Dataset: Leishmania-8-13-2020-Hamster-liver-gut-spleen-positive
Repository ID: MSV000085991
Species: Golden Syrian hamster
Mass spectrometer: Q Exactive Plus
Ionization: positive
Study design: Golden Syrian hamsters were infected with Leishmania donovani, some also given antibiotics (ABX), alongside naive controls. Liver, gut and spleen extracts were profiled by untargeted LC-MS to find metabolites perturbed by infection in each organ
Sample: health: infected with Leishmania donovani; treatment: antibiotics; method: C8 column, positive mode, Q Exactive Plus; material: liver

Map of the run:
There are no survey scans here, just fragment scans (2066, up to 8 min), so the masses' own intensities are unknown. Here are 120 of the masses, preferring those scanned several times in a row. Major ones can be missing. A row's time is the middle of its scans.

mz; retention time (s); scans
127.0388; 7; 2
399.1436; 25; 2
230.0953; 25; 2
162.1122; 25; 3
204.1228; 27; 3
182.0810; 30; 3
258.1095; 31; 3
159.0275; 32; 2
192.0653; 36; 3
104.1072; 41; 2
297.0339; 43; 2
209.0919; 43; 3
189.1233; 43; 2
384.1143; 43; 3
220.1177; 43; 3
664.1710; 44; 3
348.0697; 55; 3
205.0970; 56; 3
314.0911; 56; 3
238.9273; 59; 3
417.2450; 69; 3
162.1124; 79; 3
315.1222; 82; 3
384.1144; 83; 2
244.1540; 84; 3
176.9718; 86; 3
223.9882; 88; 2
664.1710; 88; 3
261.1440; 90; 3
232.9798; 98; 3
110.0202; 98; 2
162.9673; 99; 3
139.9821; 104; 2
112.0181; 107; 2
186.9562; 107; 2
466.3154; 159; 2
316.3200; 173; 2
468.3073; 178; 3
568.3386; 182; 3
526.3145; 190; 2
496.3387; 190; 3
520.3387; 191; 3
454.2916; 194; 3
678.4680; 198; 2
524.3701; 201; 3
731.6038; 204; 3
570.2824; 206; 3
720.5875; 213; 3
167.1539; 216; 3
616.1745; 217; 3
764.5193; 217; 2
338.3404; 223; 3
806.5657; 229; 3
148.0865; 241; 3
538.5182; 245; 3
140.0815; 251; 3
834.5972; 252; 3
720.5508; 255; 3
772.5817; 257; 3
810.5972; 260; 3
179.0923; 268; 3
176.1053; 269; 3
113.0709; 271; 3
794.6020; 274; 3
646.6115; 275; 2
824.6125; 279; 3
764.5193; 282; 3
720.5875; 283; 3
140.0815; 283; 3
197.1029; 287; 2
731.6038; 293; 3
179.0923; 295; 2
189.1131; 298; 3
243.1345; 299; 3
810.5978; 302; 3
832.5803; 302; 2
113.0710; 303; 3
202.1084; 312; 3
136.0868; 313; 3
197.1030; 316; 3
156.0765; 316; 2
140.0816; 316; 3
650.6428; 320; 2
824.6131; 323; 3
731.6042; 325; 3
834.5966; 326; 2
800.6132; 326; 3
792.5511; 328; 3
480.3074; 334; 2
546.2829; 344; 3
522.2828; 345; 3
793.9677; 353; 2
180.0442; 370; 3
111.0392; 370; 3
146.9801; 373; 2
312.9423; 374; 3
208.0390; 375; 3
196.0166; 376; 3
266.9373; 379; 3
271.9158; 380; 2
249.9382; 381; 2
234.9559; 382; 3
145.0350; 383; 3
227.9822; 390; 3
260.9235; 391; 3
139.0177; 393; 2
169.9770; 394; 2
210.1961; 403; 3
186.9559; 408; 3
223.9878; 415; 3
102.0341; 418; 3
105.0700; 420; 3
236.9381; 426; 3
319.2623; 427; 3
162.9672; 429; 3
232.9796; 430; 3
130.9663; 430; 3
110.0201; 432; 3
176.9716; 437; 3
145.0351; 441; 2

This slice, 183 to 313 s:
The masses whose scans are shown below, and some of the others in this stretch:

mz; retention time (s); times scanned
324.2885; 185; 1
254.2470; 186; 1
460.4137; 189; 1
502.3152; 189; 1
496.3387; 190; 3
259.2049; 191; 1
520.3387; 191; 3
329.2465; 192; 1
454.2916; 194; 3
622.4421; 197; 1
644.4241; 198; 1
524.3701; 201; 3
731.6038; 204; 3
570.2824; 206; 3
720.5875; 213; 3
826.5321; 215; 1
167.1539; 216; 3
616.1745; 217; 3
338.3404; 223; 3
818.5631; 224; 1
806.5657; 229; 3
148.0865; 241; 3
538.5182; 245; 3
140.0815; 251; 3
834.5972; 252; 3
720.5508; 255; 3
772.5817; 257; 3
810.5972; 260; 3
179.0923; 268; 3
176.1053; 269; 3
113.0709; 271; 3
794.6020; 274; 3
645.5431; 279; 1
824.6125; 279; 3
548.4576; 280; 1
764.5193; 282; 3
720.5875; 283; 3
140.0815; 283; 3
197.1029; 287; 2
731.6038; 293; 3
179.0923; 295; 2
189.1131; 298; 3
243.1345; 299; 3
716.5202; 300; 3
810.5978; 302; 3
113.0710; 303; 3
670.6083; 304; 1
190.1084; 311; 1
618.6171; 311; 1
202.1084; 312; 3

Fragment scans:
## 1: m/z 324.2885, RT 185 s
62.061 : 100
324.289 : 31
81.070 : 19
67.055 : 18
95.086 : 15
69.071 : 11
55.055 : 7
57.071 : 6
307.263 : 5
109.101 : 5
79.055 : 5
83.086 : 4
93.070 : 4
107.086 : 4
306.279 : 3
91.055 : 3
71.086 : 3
Lipid NAE 18:2 (C20H37NO2, [M+H]+); chains and positions are not fixed.
Fragment ions:
  55.055 C4H7+
  57.071 C4H9+
  62.061 C2H8NO+
  67.055 C5H7+
  69.071 C5H9+
  79.055 C6H7+
  81.070 C6H9+
  83.086 C6H11+
  93.070 C7H9+
  95.086 C7H11+
  109.101 C8H13+
  307.263 C20H35O2+
  324.289 precursor

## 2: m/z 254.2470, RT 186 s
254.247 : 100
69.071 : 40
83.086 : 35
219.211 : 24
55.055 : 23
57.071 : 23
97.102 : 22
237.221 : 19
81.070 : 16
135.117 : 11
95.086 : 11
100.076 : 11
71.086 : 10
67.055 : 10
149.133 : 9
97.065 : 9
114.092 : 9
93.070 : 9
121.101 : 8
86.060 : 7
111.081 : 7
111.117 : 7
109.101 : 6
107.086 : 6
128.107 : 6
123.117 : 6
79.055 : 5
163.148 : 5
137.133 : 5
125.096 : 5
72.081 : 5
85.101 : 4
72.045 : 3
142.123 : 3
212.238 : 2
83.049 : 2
Ion C16H32NO+, likely [M+H]+ of C16H31NO; structure open. Likely class: Fatty Acyls.
Fragment ions:
  55.055 C4H7+
  57.071 C4H9+
  67.055 C5H7+
  69.071 C5H9+
  71.086 C5H11+
  72.045 C3H6NO+
  72.081 C4H10N+
  79.055 C6H7+
  81.070 C6H9+
  83.049 C5H7O+
  83.086 C6H11+
  85.101 C6H13+
  86.060 C4H8NO+
  93.070 C7H9+
  95.086 C7H11+
  97.065 C6H9O+
  97.102 C7H13+
  100.076 C5H10NO+
  107.086 C8H11+
  109.101 C8H13+
  111.081 C7H11O+
  111.117 C8H15+
  114.092 C6H12NO+
  121.101 C9H13+
  123.117 C9H15+
  125.096 C8H13O+
  128.107 C7H14NO+
  135.117 C10H15+
  137.133 C10H17+
  142.123 C8H16NO+
  212.238 C14H30N+
  219.211 C16H27+
  237.221 C16H29O+
  254.247 precursor

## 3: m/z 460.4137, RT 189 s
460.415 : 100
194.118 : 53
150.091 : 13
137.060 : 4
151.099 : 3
The ion is C30H54NO2+. Likely class: Prenol lipids.
Fragment ions:
  137.060 C8H9O2+
  150.091 C9H12NO+
  194.118 C11H16NO2+
  460.415 precursor

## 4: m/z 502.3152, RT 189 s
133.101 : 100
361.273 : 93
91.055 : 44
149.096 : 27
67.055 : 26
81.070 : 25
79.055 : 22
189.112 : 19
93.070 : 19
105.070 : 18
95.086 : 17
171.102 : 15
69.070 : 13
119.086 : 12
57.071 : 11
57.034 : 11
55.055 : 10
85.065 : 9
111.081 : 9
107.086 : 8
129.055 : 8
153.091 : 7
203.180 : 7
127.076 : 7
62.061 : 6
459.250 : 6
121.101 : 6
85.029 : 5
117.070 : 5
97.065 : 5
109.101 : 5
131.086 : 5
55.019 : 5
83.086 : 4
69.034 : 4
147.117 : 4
The ion is C29H44NO6+.
Fragment ions:
  55.019 C3H3O+
  55.055 C4H7+
  57.034 C3H5O+
  57.071 C4H9+
  67.055 C5H7+
  69.034 C4H5O+
  69.070 C5H9+
  79.055 C6H7+
  81.070 C6H9+
  83.086 C6H11+
  85.029 C4H5O2+
  85.065 C5H9O+
  91.055 C7H7+
  93.070 C7H9+
  95.086 C7H11+
  97.065 C6H9O+
  105.070 C8H9+
  107.086 C8H11+
  109.101 C8H13+
  111.081 C7H11O+
  117.070 C9H9+
  119.086 C9H11+
  121.101 C9H13+
  127.076 C7H11O2+
  129.055 C6H9O3+
  131.086 C10H11+
  133.101 C10H13+
  149.096 C10H13O+
  153.091 C9H13O2+
  171.102 C9H15O3+
  189.112 C9H17O4+
  203.180 C15H23+
  361.273 C23H37O3+

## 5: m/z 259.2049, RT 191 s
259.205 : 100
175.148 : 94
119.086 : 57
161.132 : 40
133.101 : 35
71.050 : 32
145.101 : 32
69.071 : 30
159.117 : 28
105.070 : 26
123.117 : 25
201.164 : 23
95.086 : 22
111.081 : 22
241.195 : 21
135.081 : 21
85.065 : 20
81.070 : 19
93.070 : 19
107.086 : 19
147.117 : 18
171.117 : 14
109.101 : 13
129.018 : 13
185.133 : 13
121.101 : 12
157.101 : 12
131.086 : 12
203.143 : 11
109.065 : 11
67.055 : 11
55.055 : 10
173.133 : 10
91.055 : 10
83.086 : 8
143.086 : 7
The ion is C18H27O+. Likely class: Prenol lipids.
Fragment ions:
  55.055 C4H7+
  67.055 C5H7+
  69.071 C5H9+
  71.050 C4H7O+
  81.070 C6H9+
  83.086 C6H11+
  85.065 C5H9O+
  91.055 C7H7+
  93.070 C7H9+
  95.086 C7H11+
  105.070 C8H9+
  107.086 C8H11+
  109.065 C7H9O+
  109.101 C8H13+
  111.081 C7H11O+
  119.086 C9H11+
  121.101 C9H13+
  123.117 C9H15+
  131.086 C10H11+
  133.101 C10H13+
  135.081 C9H11O+
  143.086 C11H11+
  145.101 C11H13+
  147.117 C11H15+
  157.101 C12H13+
  159.117 C12H15+
  161.132 C12H17+
  171.117 C13H15+
  173.133 C13H17+
  175.148 C13H19+
  185.133 C14H17+
  201.164 C15H21+
  203.143 C14H19O+
  241.195 C18H25+
  259.205 precursor

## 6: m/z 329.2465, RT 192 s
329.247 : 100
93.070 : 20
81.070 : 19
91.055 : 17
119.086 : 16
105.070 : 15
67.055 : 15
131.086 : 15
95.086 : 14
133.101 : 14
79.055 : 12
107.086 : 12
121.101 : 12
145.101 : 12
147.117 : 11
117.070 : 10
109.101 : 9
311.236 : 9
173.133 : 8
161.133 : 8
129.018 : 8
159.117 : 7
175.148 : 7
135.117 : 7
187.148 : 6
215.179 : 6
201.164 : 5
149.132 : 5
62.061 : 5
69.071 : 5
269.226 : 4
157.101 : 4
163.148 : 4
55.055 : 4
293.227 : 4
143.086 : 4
The ion is C22H33O2+. Likely class: Fatty Acyls.
Fragment ions:
  55.055 C4H7+
  67.055 C5H7+
  69.071 C5H9+
  79.055 C6H7+
  81.070 C6H9+
  91.055 C7H7+
  93.070 C7H9+
  95.086 C7H11+
  105.070 C8H9+
  107.086 C8H11+
  109.101 C8H13+
  117.070 C9H9+
  119.086 C9H11+
  121.101 C9H13+
  131.086 C10H11+
  133.101 C10H13+
  135.117 C10H15+
  143.086 C11H11+
  145.101 C11H13+
  147.117 C11H15+
  149.132 C11H17+
  157.101 C12H13+
  159.117 C12H15+
  161.133 C12H17+
  163.148 C12H19+
  173.133 C13H17+
  175.148 C13H19+
  187.148 C14H19+
  201.164 C15H21+
  215.179 C16H23+
  269.226 C20H29+
  293.227 C22H29+
  311.236 C22H31O+
  329.247 precursor

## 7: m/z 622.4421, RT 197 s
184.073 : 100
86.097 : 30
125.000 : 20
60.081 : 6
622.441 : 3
phosphatidylcholine; PC 24:0; C32H64NO8P; [M+H]+.
Fragment ions:
  60.081 C3H10N+
  86.097 C5H12N+
  125.000 C2H6O4P+
  184.073 C5H15NO4P+
  622.441 precursor

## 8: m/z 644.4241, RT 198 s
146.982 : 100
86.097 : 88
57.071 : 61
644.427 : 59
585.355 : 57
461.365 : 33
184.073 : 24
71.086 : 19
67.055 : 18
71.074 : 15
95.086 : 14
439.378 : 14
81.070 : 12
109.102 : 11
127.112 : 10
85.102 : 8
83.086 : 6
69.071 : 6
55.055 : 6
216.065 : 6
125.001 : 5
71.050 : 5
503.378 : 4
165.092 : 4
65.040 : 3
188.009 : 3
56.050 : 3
Elutes with scan 7, and the two masses fit one molecule, C32H64NO8P, as [M+H]+ there and [M+Na]+ here. That would make the ion C32H64NNaO8P+.
Fragment ions:
  55.055 C4H7+
  57.071 C4H9+
  67.055 C5H7+
  69.071 C5H9+
  71.050 C4H7O+
  71.086 C5H11+
  81.070 C6H9+
  83.086 C6H11+
  85.102 C6H13+
  86.097 C5H12N+
  95.086 C7H11+
  109.102 C8H13+
  127.112 C8H15O+
  146.982 C2H5NaO4P+
  461.365 C29H49O4+
  585.355 C29H55NaO8P+
  644.427 precursor

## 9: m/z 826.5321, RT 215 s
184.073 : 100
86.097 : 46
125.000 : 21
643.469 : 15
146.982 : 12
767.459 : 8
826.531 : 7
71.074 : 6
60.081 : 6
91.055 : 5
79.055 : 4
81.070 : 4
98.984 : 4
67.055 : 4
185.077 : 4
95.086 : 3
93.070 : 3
Ion formula probably C46H78NNaO8P+. Another ion of the same compound would help confirm this.
Fragment ions:
  60.081 C3H10N+
  79.055 C6H7+
  81.070 C6H9+
  86.097 C5H12N+
  91.055 C7H7+
  146.982 C2H5NaO4P+
  826.531 precursor

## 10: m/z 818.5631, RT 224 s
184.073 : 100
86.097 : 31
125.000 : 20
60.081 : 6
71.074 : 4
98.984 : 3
Ion formula probably C45H82NNaO8P+. Likely class: Glycerophospholipids. Another ion of the same compound would help confirm this.
Fragment ions:
  60.081 C3H10N+
  86.097 C5H12N+

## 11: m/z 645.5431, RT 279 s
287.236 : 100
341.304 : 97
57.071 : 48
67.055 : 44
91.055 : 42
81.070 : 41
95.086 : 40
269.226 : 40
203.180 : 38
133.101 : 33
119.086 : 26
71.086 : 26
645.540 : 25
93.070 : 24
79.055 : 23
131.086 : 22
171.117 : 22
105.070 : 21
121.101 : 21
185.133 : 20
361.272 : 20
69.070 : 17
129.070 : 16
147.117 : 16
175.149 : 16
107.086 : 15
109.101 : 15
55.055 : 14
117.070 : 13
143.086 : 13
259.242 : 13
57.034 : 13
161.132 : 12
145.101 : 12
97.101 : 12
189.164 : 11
The ion is C41H73O5+. Likely class: Glycerolipids.
Fragment ions:
  55.055 C4H7+
  57.034 C3H5O+
  57.071 C4H9+
  67.055 C5H7+
  69.070 C5H9+
  71.086 C5H11+
  79.055 C6H7+
  81.070 C6H9+
  91.055 C7H7+
  93.070 C7H9+
  95.086 C7H11+
  97.101 C7H13+
  105.070 C8H9+
  107.086 C8H11+
  109.101 C8H13+
  117.070 C9H9+
  119.086 C9H11+
  121.101 C9H13+
  129.070 C10H9+
  131.086 C10H11+
  133.101 C10H13+
  143.086 C11H11+
  145.101 C11H13+
  147.117 C11H15+
  161.132 C12H17+
  171.117 C13H15+
  175.149 C13H19+
  185.133 C14H17+
  189.164 C14H21+
  203.180 C15H23+
  259.242 C19H31+
  269.226 C20H29+
  341.304 C21H41O3+
  645.540 precursor

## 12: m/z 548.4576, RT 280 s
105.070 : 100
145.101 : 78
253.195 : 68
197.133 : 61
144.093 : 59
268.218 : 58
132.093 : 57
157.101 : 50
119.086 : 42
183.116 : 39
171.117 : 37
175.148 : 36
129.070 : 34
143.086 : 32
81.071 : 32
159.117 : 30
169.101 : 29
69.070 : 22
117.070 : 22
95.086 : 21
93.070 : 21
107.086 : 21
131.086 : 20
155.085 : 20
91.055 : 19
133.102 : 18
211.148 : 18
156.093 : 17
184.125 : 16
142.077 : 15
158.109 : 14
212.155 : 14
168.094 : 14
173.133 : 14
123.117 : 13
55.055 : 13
By mass alone: 173.133 C13H17+, 171.117 C13H15+, 169.101 C13H13+, 159.117 C12H15+, 155.085 C12H11+, 145.101 C11H13+, 143.086 C11H11+, 133.102 C10H13+, 131.086 C10H11+, 129.070 C10H9+, 123.117 C9H15+, 119.086 C9H11+, 117.070 C9H9+, 107.086 C8H11+, 105.070 C8H9+, 95.086 C7H11+, 93.070 C7H9+, 91.055 C7H7+, 81.071 C6H9+, 69.070 C5H9+, 55.055 C4H7+. Commonly read as 91.055 (benzyl or tropylium), though other structures fit.

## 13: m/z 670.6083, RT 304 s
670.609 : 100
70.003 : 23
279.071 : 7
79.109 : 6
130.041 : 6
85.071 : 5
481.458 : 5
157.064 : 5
The ion is C42H81NNaO3+. Another ion of the same compound would help confirm this.

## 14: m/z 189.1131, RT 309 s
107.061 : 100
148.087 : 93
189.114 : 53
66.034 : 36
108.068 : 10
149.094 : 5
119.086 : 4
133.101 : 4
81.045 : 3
The ion is C10H13N4+.
Fragment ions:
  66.034 C4H4N+
  107.061 C6H7N2+
  108.068 C6H8N2+•
  148.087 C8H10N3+
  189.114 precursor

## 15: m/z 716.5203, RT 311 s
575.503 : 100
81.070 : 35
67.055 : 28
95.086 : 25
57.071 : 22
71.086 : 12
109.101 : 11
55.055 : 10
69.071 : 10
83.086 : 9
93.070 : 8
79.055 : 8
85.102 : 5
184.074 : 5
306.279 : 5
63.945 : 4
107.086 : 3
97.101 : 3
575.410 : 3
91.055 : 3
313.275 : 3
PE 34:2, C39H74NO8P, [M+H]+; phosphatidylethanolamine by its class-specific fragments. Sum composition; the individual chains are not resolved.
Fragment ions:
  55.055 C4H7+
  57.071 C4H9+
  67.055 C5H7+
  69.071 C5H9+
  71.086 C5H11+
  79.055 C6H7+
  81.070 C6H9+
  83.086 C6H11+
  85.102 C6H13+
  93.070 C7H9+
  95.086 C7H11+
  109.101 C8H13+
  306.279 C20H36NO+
  575.503 C37H67O4+

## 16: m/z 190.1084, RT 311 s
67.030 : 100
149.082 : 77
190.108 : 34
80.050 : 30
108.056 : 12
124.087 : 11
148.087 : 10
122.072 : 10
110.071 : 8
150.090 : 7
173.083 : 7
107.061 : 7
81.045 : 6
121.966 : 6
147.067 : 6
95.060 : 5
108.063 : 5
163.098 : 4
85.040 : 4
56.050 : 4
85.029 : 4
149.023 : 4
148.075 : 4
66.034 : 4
The ion is C9H12N5+.
Fragment ions:
  56.050 C3H6N+
  67.030 C3H3N2+
  80.050 C5H6N+
  81.045 C4H5N2+
  95.060 C5H7N2+
  107.061 C6H7N2+
  108.056 C5H6N3+
  110.071 C5H8N3+
  122.072 C6H8N3+
  124.087 C6H10N3+
  147.067 C7H7N4+
  148.087 C8H10N3+
  149.082 C7H9N4+
  163.098 C8H11N4+
  173.083 C9H9N4+
  190.108 precursor

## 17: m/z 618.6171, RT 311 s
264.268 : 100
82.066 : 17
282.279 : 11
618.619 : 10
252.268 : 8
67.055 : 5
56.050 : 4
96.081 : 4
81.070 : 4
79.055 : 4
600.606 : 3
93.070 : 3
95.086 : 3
Lipid: Cer 18:1;O2/23:0 (C41H81NO3, [M+H-H2O]+). Double-bond positions are not determined.
Fragment ions:
  56.050 C3H6N+
  67.055 C5H7+
  82.066 C5H8N+
  96.081 C6H10N+
  252.268 C17H34N+
  264.268 C18H34N+
  282.279 C18H36NO+
  618.619 precursor

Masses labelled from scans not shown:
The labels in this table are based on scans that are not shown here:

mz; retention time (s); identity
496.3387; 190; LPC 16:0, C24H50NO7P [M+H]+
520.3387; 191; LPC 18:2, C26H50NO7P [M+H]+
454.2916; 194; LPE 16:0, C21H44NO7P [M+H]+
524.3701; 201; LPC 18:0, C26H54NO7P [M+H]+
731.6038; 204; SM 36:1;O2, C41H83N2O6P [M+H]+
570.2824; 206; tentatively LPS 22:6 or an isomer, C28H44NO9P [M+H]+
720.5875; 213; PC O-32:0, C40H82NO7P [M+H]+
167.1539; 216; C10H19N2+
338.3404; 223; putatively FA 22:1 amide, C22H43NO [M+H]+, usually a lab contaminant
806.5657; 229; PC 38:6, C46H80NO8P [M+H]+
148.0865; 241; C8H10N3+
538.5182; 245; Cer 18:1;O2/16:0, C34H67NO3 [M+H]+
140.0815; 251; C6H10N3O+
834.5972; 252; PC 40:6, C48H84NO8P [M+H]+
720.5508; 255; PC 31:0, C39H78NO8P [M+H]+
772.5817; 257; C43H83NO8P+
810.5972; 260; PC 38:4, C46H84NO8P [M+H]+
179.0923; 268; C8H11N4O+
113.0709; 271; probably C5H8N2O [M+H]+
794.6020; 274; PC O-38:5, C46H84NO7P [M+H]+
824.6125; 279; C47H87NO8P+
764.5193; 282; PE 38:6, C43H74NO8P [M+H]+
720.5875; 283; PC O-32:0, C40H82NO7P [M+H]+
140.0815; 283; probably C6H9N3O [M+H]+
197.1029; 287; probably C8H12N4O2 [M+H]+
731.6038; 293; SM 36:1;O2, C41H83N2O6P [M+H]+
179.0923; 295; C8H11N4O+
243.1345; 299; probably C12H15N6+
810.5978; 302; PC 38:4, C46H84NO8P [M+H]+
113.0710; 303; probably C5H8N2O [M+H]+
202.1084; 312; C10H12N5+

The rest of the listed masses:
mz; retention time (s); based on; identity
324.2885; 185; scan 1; NAE 18:2, C20H37NO2 [M+H]+
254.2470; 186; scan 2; probably C16H31NO [M+H]+
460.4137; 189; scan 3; C30H54NO2+
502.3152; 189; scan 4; C29H44NO6+
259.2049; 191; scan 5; C18H27O+
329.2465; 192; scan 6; C22H33O2+
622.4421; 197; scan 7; PC 24:0, C32H64NO8P [M+H]+
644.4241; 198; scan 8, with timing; probably [M+Na]+ of the molecule that gives 622.4421 (PC 24:0)
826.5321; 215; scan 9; tentatively C46H78NNaO8P+
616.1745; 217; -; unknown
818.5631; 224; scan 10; tentatively C45H82NNaO8P+
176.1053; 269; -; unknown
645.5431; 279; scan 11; C41H73O5+
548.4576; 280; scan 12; unknown
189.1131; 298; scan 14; C10H13N4+
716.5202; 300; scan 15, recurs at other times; PE 34:2, C39H74NO8P [M+H]+ (perhaps background, or a peak's tail)
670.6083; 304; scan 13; probably C42H81NNaO3+
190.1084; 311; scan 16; C9H12N5+
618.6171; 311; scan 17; Cer 18:1;O2/23:0, C41H81NO3 [M+H-H2O]+

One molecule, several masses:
- At 197 s, 2 masses probably come from one molecule, PC 24:0 (C32H64NO8P): 622.4421 [M+H]+ and 644.4241 [M+Na]+.